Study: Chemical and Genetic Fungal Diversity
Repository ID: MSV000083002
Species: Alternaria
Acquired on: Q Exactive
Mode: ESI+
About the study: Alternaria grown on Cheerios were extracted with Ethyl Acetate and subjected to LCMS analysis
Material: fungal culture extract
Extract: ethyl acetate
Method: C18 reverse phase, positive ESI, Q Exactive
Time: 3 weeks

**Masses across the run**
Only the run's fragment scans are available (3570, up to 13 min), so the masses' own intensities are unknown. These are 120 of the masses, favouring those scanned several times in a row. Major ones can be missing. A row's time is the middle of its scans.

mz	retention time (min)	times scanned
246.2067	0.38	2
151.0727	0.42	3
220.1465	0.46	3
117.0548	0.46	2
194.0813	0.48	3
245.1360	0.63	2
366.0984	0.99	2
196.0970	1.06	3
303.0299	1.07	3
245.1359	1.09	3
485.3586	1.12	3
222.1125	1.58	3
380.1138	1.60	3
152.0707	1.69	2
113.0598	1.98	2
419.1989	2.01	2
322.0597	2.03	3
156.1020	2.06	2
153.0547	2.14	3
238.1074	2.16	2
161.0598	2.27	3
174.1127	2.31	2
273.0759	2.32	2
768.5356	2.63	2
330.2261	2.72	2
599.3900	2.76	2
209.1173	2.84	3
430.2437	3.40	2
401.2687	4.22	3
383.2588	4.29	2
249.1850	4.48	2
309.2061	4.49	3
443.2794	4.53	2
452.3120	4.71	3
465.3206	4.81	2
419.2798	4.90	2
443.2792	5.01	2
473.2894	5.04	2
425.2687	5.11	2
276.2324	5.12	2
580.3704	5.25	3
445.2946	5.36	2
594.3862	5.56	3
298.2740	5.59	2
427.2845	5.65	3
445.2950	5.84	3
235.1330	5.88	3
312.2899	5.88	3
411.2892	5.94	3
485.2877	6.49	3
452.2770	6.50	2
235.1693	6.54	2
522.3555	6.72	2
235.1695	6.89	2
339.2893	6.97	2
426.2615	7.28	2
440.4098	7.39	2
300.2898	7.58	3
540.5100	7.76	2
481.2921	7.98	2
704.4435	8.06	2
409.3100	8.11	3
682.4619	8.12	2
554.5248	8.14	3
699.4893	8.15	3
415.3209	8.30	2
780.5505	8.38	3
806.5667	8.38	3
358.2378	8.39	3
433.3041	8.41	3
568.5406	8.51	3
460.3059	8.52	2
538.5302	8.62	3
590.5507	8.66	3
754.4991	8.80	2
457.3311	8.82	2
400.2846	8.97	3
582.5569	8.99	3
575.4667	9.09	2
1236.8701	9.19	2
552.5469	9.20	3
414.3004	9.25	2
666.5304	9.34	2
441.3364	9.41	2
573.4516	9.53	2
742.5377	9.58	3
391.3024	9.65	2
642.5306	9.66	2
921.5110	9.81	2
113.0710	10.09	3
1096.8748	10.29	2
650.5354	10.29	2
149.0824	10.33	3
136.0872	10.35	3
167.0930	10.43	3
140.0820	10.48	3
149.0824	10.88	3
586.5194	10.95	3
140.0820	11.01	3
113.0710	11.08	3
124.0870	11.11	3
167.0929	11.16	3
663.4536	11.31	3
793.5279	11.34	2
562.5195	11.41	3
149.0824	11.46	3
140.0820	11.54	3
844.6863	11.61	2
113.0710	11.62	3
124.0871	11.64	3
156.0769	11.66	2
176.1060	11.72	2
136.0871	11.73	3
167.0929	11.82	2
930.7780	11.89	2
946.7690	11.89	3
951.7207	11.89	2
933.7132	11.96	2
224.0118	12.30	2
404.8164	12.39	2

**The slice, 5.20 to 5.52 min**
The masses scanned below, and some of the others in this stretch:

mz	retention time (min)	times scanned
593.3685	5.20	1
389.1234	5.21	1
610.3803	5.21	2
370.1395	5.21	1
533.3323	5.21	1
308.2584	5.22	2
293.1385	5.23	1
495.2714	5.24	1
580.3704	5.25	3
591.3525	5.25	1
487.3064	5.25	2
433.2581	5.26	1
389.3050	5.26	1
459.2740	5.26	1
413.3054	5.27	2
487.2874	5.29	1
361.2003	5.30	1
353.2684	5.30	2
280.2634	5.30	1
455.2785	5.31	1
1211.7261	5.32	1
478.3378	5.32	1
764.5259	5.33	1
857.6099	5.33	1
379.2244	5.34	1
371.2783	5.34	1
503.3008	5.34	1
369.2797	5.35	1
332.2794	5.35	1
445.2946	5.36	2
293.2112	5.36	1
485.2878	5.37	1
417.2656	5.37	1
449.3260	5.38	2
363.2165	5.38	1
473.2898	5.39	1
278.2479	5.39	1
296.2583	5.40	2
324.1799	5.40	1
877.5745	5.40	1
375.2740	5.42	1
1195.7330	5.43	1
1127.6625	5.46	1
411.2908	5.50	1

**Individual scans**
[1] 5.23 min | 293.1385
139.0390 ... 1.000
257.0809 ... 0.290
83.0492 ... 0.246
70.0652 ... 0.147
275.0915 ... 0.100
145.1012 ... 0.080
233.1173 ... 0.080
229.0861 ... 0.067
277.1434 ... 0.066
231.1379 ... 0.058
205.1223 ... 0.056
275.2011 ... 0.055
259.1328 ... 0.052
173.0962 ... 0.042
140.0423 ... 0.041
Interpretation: By mass alone: 145.1012 C11H13+, 139.0390 C7H7O3+, 83.0492 C5H7O+, 70.0652 C4H8N+. No formula scored well. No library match.

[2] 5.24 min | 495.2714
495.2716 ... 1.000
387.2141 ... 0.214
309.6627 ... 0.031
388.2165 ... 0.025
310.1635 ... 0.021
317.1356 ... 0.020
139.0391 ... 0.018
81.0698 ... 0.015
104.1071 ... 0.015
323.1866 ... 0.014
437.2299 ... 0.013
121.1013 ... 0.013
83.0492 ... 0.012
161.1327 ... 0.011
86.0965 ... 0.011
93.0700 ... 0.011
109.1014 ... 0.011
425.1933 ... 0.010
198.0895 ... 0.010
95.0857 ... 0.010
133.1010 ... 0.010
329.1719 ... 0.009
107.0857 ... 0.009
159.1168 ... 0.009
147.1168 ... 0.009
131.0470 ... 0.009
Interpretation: Ion formula probably C28H40NaO6+. This ion alone may not settle the call. (p = 0.85).
Annotated peaks:
  m/z 495.2716 C28H40NaO6+ (precursor)
  m/z 437.2299 C25H34NaO5+ (loss of C3H6O)
  m/z 425.1933 C23H30NaO6+ (loss of C5H10)
  m/z 387.2141 C21H32NaO5+ (loss of C7H8O)
  m/z 329.1719 C18H26NaO4+ (loss of C10H14O2)
  m/z 317.1356 C16H22NaO5+ (loss of C12H18O)
  m/z 161.1327 C12H17+
  m/z 159.1168 C12H15+
  m/z 147.1168 C11H15+
  m/z 139.0391 C7H7O3+
  m/z 133.1010 C10H13+
  m/z 131.0470 C7H8NaO+
  m/z 109.1014 C8H13+
  m/z 107.0857 C8H11+
  m/z 95.0857 C7H11+
  m/z 93.0700 C7H9+
  m/z 83.0492 C5H7O+
  m/z 81.0698 C6H9+

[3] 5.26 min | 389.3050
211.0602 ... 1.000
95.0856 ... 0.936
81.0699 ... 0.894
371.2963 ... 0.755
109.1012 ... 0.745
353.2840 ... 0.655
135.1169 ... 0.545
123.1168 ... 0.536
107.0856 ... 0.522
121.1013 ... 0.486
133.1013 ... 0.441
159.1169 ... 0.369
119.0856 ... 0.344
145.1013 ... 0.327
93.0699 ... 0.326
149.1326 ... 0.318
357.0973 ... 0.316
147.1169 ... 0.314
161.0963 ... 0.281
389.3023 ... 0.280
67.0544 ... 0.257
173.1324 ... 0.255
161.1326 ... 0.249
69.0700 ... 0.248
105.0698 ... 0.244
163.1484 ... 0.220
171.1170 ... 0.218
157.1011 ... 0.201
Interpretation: C25H41O3+; most likely C25H40O3 as [M+H]+. No structure assigned. (p = 0.75).
Annotated peaks:
  m/z 389.3023 C25H41O3+ (precursor)
  m/z 353.2840 C25H37O+ (loss of 2 H2O)
  m/z 173.1324 C13H17+
  m/z 171.1170 C13H15+
  m/z 163.1484 C12H19+
  m/z 161.1326 C12H17+
  m/z 161.0963 C11H13O+
  m/z 159.1169 C12H15+
  m/z 157.1011 C12H13+
  m/z 149.1326 C11H17+
  m/z 147.1169 C11H15+
  m/z 145.1013 C11H13+
  m/z 135.1169 C10H15+
  m/z 133.1013 C10H13+
  m/z 123.1168 C9H15+
  m/z 119.0856 C9H11+
  m/z 109.1012 C8H13+
  m/z 107.0856 C8H11+
  m/z 105.0698 C8H9+
  m/z 95.0856 C7H11+
  m/z 93.0699 C7H9+
  m/z 81.0699 C6H9+
  m/z 69.0700 C5H9+
  m/z 67.0544 C5H7+

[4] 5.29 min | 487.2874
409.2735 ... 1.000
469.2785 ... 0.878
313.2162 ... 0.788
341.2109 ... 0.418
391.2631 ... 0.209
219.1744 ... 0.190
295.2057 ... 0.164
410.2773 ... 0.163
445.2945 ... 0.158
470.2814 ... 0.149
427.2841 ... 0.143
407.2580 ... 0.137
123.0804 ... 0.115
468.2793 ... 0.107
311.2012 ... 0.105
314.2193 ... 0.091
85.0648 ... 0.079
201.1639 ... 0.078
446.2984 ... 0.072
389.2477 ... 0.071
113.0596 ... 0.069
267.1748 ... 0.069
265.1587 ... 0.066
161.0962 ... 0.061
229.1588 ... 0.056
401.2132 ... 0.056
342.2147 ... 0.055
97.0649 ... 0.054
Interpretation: By mass alone: 123.0804 C8H11O+, 113.0596 C6H9O2+, 97.0649 C6H9O+, 85.0648 C5H9O+. Formula candidates: C29H43O4S+, score 0.43. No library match.

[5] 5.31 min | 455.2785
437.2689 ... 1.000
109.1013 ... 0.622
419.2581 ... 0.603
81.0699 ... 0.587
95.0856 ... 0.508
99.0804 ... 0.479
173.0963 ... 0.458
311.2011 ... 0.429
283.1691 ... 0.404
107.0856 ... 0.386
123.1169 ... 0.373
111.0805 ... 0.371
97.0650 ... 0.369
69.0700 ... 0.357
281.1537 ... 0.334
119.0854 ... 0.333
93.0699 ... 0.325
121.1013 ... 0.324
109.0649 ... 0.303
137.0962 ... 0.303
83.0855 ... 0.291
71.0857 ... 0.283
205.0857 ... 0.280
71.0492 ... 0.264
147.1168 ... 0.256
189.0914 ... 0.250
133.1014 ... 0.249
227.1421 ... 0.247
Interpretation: Composition C28H39O5+; not identified further. (p = 1.00).
Annotated peaks:
  m/z 437.2689 C28H37O4+ (loss of H2O)
  m/z 419.2581 C28H35O3+ (loss of 2 H2O)
  m/z 311.2011 C21H27O2+ (loss of C7H12O3)
  m/z 283.1691 C19H23O2+ (loss of C9H16O3)
  m/z 281.1537 C19H21O2+ (loss of C9H18O3)
  m/z 205.0857 C12H13O3+
  m/z 189.0914 C12H13O2+
  m/z 173.0963 C12H13O+
  m/z 147.1168 C11H15+
  m/z 137.0962 C9H13O+
  m/z 133.1014 C10H13+
  m/z 123.1169 C9H15+
  m/z 119.0854 C9H11+
  m/z 111.0805 C7H11O+
  m/z 109.1013 C8H13+
  m/z 109.0649 C7H9O+
  m/z 107.0856 C8H11+
  m/z 99.0804 C6H11O+
  m/z 97.0650 C6H9O+
  m/z 95.0856 C7H11+
  m/z 93.0699 C7H9+
  m/z 83.0855 C6H11+
  m/z 81.0699 C6H9+
  m/z 71.0857 C5H11+
  m/z 71.0492 C4H7O+
  m/z 69.0700 C5H9+

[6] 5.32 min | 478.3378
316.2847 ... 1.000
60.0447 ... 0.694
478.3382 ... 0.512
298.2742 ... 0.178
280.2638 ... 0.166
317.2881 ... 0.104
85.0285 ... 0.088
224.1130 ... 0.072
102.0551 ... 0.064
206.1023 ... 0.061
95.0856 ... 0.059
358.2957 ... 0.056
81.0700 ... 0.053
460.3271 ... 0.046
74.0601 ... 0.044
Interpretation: Composition C24H48NO8+; not identified further. (p = 0.96). Class: Sphingolipids.
Annotated peaks:
  m/z 478.3382 C24H48NO8+ (precursor)
  m/z 460.3271 C24H46NO7+ (loss of H2O)
  m/z 358.2957 C20H40NO4+ (loss of C4H8O4)
  m/z 316.2847 C18H38NO3+ (loss of C6H10O5)
  m/z 298.2742 C18H36NO2+ (loss of C6H12O6)
  m/z 280.2638 C18H34NO+ (loss of C6H14O7)
  m/z 224.1130 C8H18NO6+
  m/z 206.1023 C8H16NO5+
  m/z 102.0551 C4H8NO2+
  m/z 95.0856 C7H11+
  m/z 85.0285 C4H5O2+
  m/z 81.0700 C6H9+
  m/z 74.0601 C3H8NO+
  m/z 60.0447 C2H6NO+

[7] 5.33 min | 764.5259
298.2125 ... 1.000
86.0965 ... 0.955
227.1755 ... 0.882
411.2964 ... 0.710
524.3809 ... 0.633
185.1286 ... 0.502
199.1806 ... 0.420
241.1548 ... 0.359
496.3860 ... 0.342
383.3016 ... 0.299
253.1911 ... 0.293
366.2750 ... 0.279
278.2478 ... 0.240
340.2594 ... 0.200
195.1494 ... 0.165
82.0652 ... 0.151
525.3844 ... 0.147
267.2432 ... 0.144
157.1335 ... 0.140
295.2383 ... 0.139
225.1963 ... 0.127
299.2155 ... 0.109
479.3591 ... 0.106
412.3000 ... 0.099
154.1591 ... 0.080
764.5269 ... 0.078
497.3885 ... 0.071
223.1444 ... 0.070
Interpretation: By mass alone: 157.1335 C8H17N2O+, 154.1591 C10H20N+, 86.0965 C5H12N+, 82.0652 C5H8N+. Commonly read as 86.0965 (leucine or isoleucine immonium), though other structures fit. No formula scored well. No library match.

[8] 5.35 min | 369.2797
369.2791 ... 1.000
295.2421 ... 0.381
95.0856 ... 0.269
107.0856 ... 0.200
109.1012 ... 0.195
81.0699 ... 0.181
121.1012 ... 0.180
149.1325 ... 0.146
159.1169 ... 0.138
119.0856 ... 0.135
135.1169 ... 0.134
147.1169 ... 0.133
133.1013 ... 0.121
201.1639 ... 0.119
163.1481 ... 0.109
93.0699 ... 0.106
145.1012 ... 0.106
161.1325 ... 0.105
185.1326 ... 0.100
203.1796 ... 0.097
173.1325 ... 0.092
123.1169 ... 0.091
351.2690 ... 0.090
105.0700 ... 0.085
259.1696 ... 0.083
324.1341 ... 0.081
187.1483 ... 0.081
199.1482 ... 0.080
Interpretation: Composition C25H37O2+; not identified further. (p = 0.98).
Annotated peaks:
  m/z 369.2791 C25H37O2+ (precursor)
  m/z 351.2690 C25H35O+ (loss of H2O)
  m/z 295.2421 C22H31+ (loss of C3H6O2)
  m/z 259.1696 C17H23O2+ (loss of C8H14)
  m/z 203.1796 C15H23+ (loss of C10H14O2)
  m/z 201.1639 C15H21+ (loss of C10H16O2)
  m/z 199.1482 C15H19+ (loss of C10H18O2)
  m/z 187.1483 C14H19+ (loss of C11H18O2)
  m/z 185.1326 C14H17+ (loss of C11H20O2)
  m/z 173.1325 C13H17+ (loss of C12H20O2)
  m/z 163.1481 C12H19+
  m/z 161.1325 C12H17+
  m/z 159.1169 C12H15+
  m/z 149.1325 C11H17+
  m/z 147.1169 C11H15+
  m/z 145.1012 C11H13+
  m/z 135.1169 C10H15+
  m/z 133.1013 C10H13+
  m/z 123.1169 C9H15+
  m/z 119.0856 C9H11+
  m/z 109.1012 C8H13+
  m/z 107.0856 C8H11+
  m/z 105.0700 C8H9+
  m/z 95.0856 C7H11+
  m/z 93.0699 C7H9+
  m/z 81.0699 C6H9+

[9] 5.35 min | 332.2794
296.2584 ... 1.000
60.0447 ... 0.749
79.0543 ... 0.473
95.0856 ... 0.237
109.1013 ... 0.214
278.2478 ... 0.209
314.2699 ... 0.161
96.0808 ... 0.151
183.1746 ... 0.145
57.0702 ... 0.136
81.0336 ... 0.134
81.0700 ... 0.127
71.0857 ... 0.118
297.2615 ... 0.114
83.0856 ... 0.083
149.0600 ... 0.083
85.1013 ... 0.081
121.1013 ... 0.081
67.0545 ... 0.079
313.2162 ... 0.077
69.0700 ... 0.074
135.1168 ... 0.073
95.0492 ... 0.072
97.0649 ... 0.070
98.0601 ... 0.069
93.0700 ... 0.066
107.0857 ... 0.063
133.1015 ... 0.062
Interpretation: C18H38NO4+; most likely C18H37NO4 as [M+H]+. No structure assigned. (p = 0.93).
Annotated peaks:
  m/z 314.2699 C18H36NO3+ (loss of H2O)
  m/z 296.2584 C18H34NO2+ (loss of 2 H2O)
  m/z 278.2478 C18H32NO+ (loss of 3 H2O)
  m/z 183.1746 C12H23O+ (loss of C6H15NO3)
  m/z 135.1168 C10H15+
  m/z 133.1015 C10H13+
  m/z 109.1013 C8H13+
  m/z 107.0857 C8H11+
  m/z 98.0601 C5H8NO+
  m/z 97.0649 C6H9O+
  m/z 96.0808 C6H10N+
  m/z 95.0856 C7H11+
  m/z 95.0492 C6H7O+
  m/z 93.0700 C7H9+
  m/z 85.1013 C6H13+
  m/z 83.0856 C6H11+
  m/z 81.0700 C6H9+
  m/z 81.0336 C5H5O+
  m/z 79.0543 C6H7+
  m/z 71.0857 C5H11+
  m/z 69.0700 C5H9+
  m/z 67.0545 C5H7+
  m/z 60.0447 C2H6NO+
  m/z 57.0702 C4H9+

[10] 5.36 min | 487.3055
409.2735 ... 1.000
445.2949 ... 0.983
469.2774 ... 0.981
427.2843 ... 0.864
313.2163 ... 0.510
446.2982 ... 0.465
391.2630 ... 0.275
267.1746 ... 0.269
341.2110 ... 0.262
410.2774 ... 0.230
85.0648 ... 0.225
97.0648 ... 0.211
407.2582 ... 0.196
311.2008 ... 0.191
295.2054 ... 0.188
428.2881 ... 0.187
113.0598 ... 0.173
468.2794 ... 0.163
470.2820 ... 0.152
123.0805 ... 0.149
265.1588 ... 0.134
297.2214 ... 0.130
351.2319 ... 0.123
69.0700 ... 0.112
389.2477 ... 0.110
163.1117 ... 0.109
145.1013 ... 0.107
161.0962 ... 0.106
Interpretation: Losses from the precursor: C2H2O to 445.2949, C2H4O2 to 427.2843. By mass alone: 163.1117 C11H15O+, 145.1013 C11H13+, 123.0805 C8H11O+, 113.0598 C6H9O2+, 97.0648 C6H9O+, 85.0648 C5H9O+, 69.0700 C5H9+. No formula scored well. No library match.

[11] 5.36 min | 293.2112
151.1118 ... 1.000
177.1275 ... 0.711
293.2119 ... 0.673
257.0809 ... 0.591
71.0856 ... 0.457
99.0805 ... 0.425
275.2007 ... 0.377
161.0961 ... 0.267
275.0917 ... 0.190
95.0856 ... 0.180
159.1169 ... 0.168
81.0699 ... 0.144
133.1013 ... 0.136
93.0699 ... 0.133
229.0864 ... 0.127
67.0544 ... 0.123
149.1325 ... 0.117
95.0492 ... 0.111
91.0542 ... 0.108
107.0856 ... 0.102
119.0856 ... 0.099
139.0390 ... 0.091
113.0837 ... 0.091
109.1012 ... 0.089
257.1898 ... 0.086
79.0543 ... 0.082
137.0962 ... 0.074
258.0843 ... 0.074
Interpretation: Composition C18H29O3+; not identified further. (p = 1.00).
Annotated peaks:
  m/z 293.2119 C18H29O3+ (precursor)
  m/z 275.2007 C18H27O2+ (loss of H2O)
  m/z 257.1898 C18H25O+ (loss of 2 H2O)
  m/z 177.1275 C12H17O+ (loss of C6H12O2)
  m/z 161.0961 C11H13O+ (loss of C7H16O2)
  m/z 159.1169 C12H15+ (loss of C6H14O3)
  m/z 151.1118 C10H15O+ (loss of C8H14O2)
  m/z 149.1325 C11H17+ (loss of C7H12O3)
  m/z 139.0390 C7H7O3+ (loss of C11H22)
  m/z 137.0962 C9H13O+ (loss of C9H16O2)
  m/z 133.1013 C10H13+ (loss of C8H16O3)
  m/z 119.0856 C9H11+ (loss of C9H18O3)
  m/z 109.1012 C8H13+ (loss of C10H16O3)
  m/z 107.0856 C8H11+ (loss of C10H18O3)
  m/z 99.0805 C6H11O+ (loss of C12H18O2)
  m/z 95.0856 C7H11+ (loss of C11H18O3)
  m/z 95.0492 C6H7O+ (loss of C12H22O2)
  m/z 93.0699 C7H9+
  m/z 91.0542 C7H7+
  m/z 81.0699 C6H9+
  m/z 79.0543 C6H7+
  m/z 71.0856 C5H11+
  m/z 67.0544 C5H7+

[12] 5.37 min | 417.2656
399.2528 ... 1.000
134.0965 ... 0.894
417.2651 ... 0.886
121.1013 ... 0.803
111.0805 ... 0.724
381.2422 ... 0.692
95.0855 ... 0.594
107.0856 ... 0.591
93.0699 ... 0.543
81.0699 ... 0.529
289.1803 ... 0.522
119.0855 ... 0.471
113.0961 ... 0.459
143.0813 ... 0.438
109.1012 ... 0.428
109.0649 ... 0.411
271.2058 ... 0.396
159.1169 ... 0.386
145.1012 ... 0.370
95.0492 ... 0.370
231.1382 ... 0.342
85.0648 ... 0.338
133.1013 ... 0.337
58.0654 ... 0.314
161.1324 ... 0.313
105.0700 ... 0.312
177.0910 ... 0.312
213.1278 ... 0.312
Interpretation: By mass alone: 161.1324 C12H17+, 159.1169 C12H15+, 145.1012 C11H13+, 143.0813 C6H11N2O2+, 134.0965 C9H12N+, 133.1013 C10H13+, 119.0855 C9H11+, 113.0961 C7H13O+, 111.0805 C7H11O+, 109.1012 C8H13+, 109.0649 C7H9O+, 107.0856 C8H11+, 105.0700 C8H9+, 95.0855 C7H11+, 95.0492 C6H7O+, 93.0699 C7H9+, 85.0648 C5H9O+, 81.0699 C6H9+, 58.0654 C3H8N+. No formula scored well. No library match.

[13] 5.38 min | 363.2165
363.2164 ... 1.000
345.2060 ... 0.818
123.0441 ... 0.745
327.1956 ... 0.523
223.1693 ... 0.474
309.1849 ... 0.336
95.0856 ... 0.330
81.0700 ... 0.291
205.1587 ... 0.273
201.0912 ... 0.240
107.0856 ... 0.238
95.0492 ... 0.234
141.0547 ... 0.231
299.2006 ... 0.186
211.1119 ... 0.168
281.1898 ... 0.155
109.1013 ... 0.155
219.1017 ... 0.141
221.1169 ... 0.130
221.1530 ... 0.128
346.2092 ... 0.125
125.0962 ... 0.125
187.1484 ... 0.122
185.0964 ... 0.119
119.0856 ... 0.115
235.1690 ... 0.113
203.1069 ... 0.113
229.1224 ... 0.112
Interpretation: C21H31O5+; most likely C21H30O5 as [M+H]+. No structure assigned. (p = 0.97). Class: Prenol lipids.
Annotated peaks:
  m/z 363.2164 C21H31O5+ (precursor)
  m/z 345.2060 C21H29O4+ (loss of H2O)
  m/z 327.1956 C21H27O3+ (loss of 2 H2O)
  m/z 309.1849 C21H25O2+ (loss of 3 H2O)
  m/z 299.2006 C20H27O2+ (loss of CH2O2 + H2O)
  m/z 281.1898 C20H25O+
  m/z 235.1690 C15H23O2+ (loss of C6H8O3)
  m/z 229.1224 C15H17O2+ (loss of C6H14O3)
  m/z 223.1693 C14H23O2+ (loss of C7H8O3)
  m/z 221.1530 C14H21O2+ (loss of C7H10O3)
  m/z 221.1169 C13H17O3+ (loss of C8H14O2)
  m/z 219.1017 C13H15O3+ (loss of C8H16O2)
  m/z 205.1587 C14H21O+ (loss of C7H10O4)
  m/z 203.1069 C13H15O2+ (loss of C8H16O3)
  m/z 201.0912 C13H13O2+ (loss of C8H18O3)
  m/z 187.1484 C14H19+ (loss of C7H12O5)
  m/z 185.0964 C13H13O+ (loss of C8H18O4)
  m/z 141.0547 C7H9O3+
  m/z 125.0962 C8H13O+
  m/z 123.0441 C7H7O2+
  m/z 119.0856 C9H11+
  m/z 109.1013 C8H13+
  m/z 107.0856 C8H11+
  m/z 95.0856 C7H11+
  m/z 95.0492 C6H7O+
  m/z 81.0700 C6H9+
Structure candidates for C21H30O5 [M+H]+, most likely first:
  0.08 Tricycloalternarene K, CC(CCCC(C)C1=CCC2(C)OC3=C(CC12)C(=O)CCC3O)C(=O)O
  0.04 CC(CCCC(C)C1=CCC2(C)OC3=C(CC12)C(=O)C(O)CC3)C(=O)O
  0.03 CC(C=O)=CCCC(C)C1=CCC(C)(O)C1CC1=C(O)CCC(O)C1=O
  0.85 other

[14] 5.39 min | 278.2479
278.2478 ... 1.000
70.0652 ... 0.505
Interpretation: C18H32NO+; most likely C18H31NO as [M+H]+. No structure assigned. (p = 0.74).
Annotated peaks:
  m/z 278.2478 C18H32NO+ (precursor)
  m/z 70.0652 C4H8N+

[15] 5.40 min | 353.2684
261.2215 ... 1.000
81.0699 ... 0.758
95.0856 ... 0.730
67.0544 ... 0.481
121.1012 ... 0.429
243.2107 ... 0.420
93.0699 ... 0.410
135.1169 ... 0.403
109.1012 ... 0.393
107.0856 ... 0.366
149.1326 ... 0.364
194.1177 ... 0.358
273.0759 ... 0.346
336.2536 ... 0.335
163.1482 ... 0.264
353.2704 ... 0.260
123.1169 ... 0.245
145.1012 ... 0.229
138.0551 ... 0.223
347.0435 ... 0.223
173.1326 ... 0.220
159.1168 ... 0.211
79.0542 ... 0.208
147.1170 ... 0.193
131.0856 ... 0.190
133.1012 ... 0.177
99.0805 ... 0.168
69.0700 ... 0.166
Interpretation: [M+H]+ of MG 18:3, C21H36O4. (p = 0.92).
Annotated peaks:
  m/z 353.2704 C21H37O4+ (precursor)
  m/z 261.2215 C18H29O+ (loss of C3H8O3)
  m/z 243.2107 C18H27+
  m/z 173.1326 C13H17+
  m/z 163.1482 C12H19+ (loss of C9H18O4)
  m/z 159.1168 C12H15+
  m/z 149.1326 C11H17+
  m/z 147.1170 C11H15+
  m/z 145.1012 C11H13+
  m/z 135.1169 C10H15+
  m/z 133.1012 C10H13+
  m/z 131.0856 C10H11+
  m/z 123.1169 C9H15+
  m/z 109.1012 C8H13+
  m/z 107.0856 C8H11+
  m/z 99.0805 C6H11O+
  m/z 95.0856 C7H11+
  m/z 93.0699 C7H9+
  m/z 81.0699 C6H9+
  m/z 79.0542 C6H7+
  m/z 69.0700 C5H9+
  m/z 67.0544 C5H7+

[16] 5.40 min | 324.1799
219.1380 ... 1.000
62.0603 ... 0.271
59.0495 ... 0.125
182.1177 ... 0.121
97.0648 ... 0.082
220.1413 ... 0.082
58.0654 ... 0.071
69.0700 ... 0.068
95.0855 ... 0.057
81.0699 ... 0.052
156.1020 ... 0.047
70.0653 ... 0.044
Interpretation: Ion formula probably C17H26NO5+. (p = 0.59).
Annotated peaks:
  m/z 219.1380 C14H19O2+ (loss of C3H7NO3)
  m/z 182.1177 C10H16NO2+ (loss of C7H10O3)
  m/z 156.1020 C8H14NO2+ (loss of C9H12O3)
  m/z 97.0648 C6H9O+
  m/z 95.0855 C7H11+
  m/z 81.0699 C6H9+
  m/z 70.0653 C4H8N+
  m/z 69.0700 C5H9+
  m/z 62.0603 C2H8NO+
  m/z 59.0495 C3H7O+
  m/z 58.0654 C3H8N+

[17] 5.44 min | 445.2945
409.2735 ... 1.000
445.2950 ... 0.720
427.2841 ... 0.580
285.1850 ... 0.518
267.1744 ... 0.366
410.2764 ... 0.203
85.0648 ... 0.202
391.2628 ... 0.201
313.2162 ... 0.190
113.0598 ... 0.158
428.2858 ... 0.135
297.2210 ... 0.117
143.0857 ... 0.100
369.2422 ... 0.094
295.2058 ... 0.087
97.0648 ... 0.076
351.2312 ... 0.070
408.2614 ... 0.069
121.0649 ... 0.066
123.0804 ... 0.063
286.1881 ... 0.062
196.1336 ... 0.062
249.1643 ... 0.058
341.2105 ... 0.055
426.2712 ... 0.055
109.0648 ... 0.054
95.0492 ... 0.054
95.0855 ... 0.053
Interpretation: Composition C27H41O5+; not identified further. (p = 1.00).
Annotated peaks:
  m/z 445.2950 C27H41O5+ (precursor)
  m/z 427.2841 C27H39O4+ (loss of H2O)
  m/z 409.2735 C27H37O3+ (loss of 2 H2O)
  m/z 391.2628 C27H35O2+ (loss of 3 H2O)
  m/z 369.2422 C24H33O3+ (loss of C3H8O2)
  m/z 351.2312 C24H31O2+
  m/z 341.2105 C22H29O3+ (loss of C5H12O2)
  m/z 313.2162 C21H29O2+ (loss of C6H12O3)
  m/z 297.2210 C21H29O+ (loss of C6H12O4)
  m/z 295.2058 C21H27O+ (loss of C6H14O4)
  m/z 285.1850 C19H25O2+ (loss of C8H16O3)
  m/z 267.1744 C19H23O+ (loss of C8H18O4)
  m/z 143.0857 C11H11+
  m/z 123.0804 C8H11O+
  m/z 121.0649 C8H9O+
  m/z 113.0598 C6H9O2+
  m/z 109.0648 C7H9O+
  m/z 97.0648 C6H9O+
  m/z 95.0855 C7H11+
  m/z 95.0492 C6H7O+
  m/z 85.0648 C5H9O+

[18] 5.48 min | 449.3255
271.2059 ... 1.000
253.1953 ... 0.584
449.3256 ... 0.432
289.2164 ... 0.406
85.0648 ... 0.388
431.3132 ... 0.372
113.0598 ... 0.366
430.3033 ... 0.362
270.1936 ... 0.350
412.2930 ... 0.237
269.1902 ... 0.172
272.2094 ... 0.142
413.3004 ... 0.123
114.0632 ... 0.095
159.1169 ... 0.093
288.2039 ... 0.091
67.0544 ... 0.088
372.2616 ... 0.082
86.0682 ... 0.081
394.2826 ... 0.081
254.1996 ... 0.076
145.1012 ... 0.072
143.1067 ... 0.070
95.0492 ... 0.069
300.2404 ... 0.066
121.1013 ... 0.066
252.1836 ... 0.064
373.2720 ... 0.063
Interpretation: Composition C27H45O5+; not identified further. A better scan would help confirm this.

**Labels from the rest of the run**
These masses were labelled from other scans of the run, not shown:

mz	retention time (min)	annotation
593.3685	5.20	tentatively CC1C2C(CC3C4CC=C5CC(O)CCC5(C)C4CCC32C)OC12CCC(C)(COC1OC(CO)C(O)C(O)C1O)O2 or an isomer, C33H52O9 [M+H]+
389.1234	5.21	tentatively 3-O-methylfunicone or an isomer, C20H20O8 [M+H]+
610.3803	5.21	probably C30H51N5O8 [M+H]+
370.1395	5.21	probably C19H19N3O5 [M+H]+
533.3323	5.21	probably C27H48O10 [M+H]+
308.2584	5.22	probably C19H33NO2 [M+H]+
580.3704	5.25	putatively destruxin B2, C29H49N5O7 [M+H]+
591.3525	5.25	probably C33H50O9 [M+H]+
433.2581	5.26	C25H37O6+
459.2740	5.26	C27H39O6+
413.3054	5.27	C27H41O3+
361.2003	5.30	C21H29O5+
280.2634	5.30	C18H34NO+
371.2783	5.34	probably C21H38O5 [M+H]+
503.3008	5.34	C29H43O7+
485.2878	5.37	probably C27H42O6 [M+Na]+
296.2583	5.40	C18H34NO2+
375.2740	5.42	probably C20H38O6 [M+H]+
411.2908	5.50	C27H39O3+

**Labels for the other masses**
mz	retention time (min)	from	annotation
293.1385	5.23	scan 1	unassigned
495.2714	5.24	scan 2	tentatively C28H40NaO6+
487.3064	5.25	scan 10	unassigned
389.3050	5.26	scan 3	probably C25H40O3 [M+H]+
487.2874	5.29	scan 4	unassigned
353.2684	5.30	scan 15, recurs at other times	MG 18:3, C21H36O4 [M+H]+ (perhaps background, or a peak's tail)
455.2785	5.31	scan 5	C28H39O5+
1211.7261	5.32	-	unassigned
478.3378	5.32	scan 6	C24H48NO8+
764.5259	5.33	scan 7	unassigned
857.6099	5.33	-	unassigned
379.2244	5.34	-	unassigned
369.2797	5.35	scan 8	C25H37O2+
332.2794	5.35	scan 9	probably C18H37NO4 [M+H]+
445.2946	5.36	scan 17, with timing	probably [M+H-H2O]+ of the molecule that gives 485.2878 (C27H42O6)
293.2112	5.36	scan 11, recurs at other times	C18H29O3+ (perhaps background, or a peak's tail)
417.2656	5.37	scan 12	unassigned
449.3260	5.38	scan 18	probably C27H45O5+
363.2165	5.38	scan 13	probably C21H30O5 [M+H]+
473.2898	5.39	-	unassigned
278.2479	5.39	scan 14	probably C18H31NO [M+H]+
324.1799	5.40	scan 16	tentatively C17H26NO5+
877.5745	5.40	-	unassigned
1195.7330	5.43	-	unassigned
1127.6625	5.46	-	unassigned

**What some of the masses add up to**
- At 5.37 min, 2 masses probably come from one molecule, C27H42O6: 485.2878 [M+Na]+ and 445.2946 [M+H-H2O]+.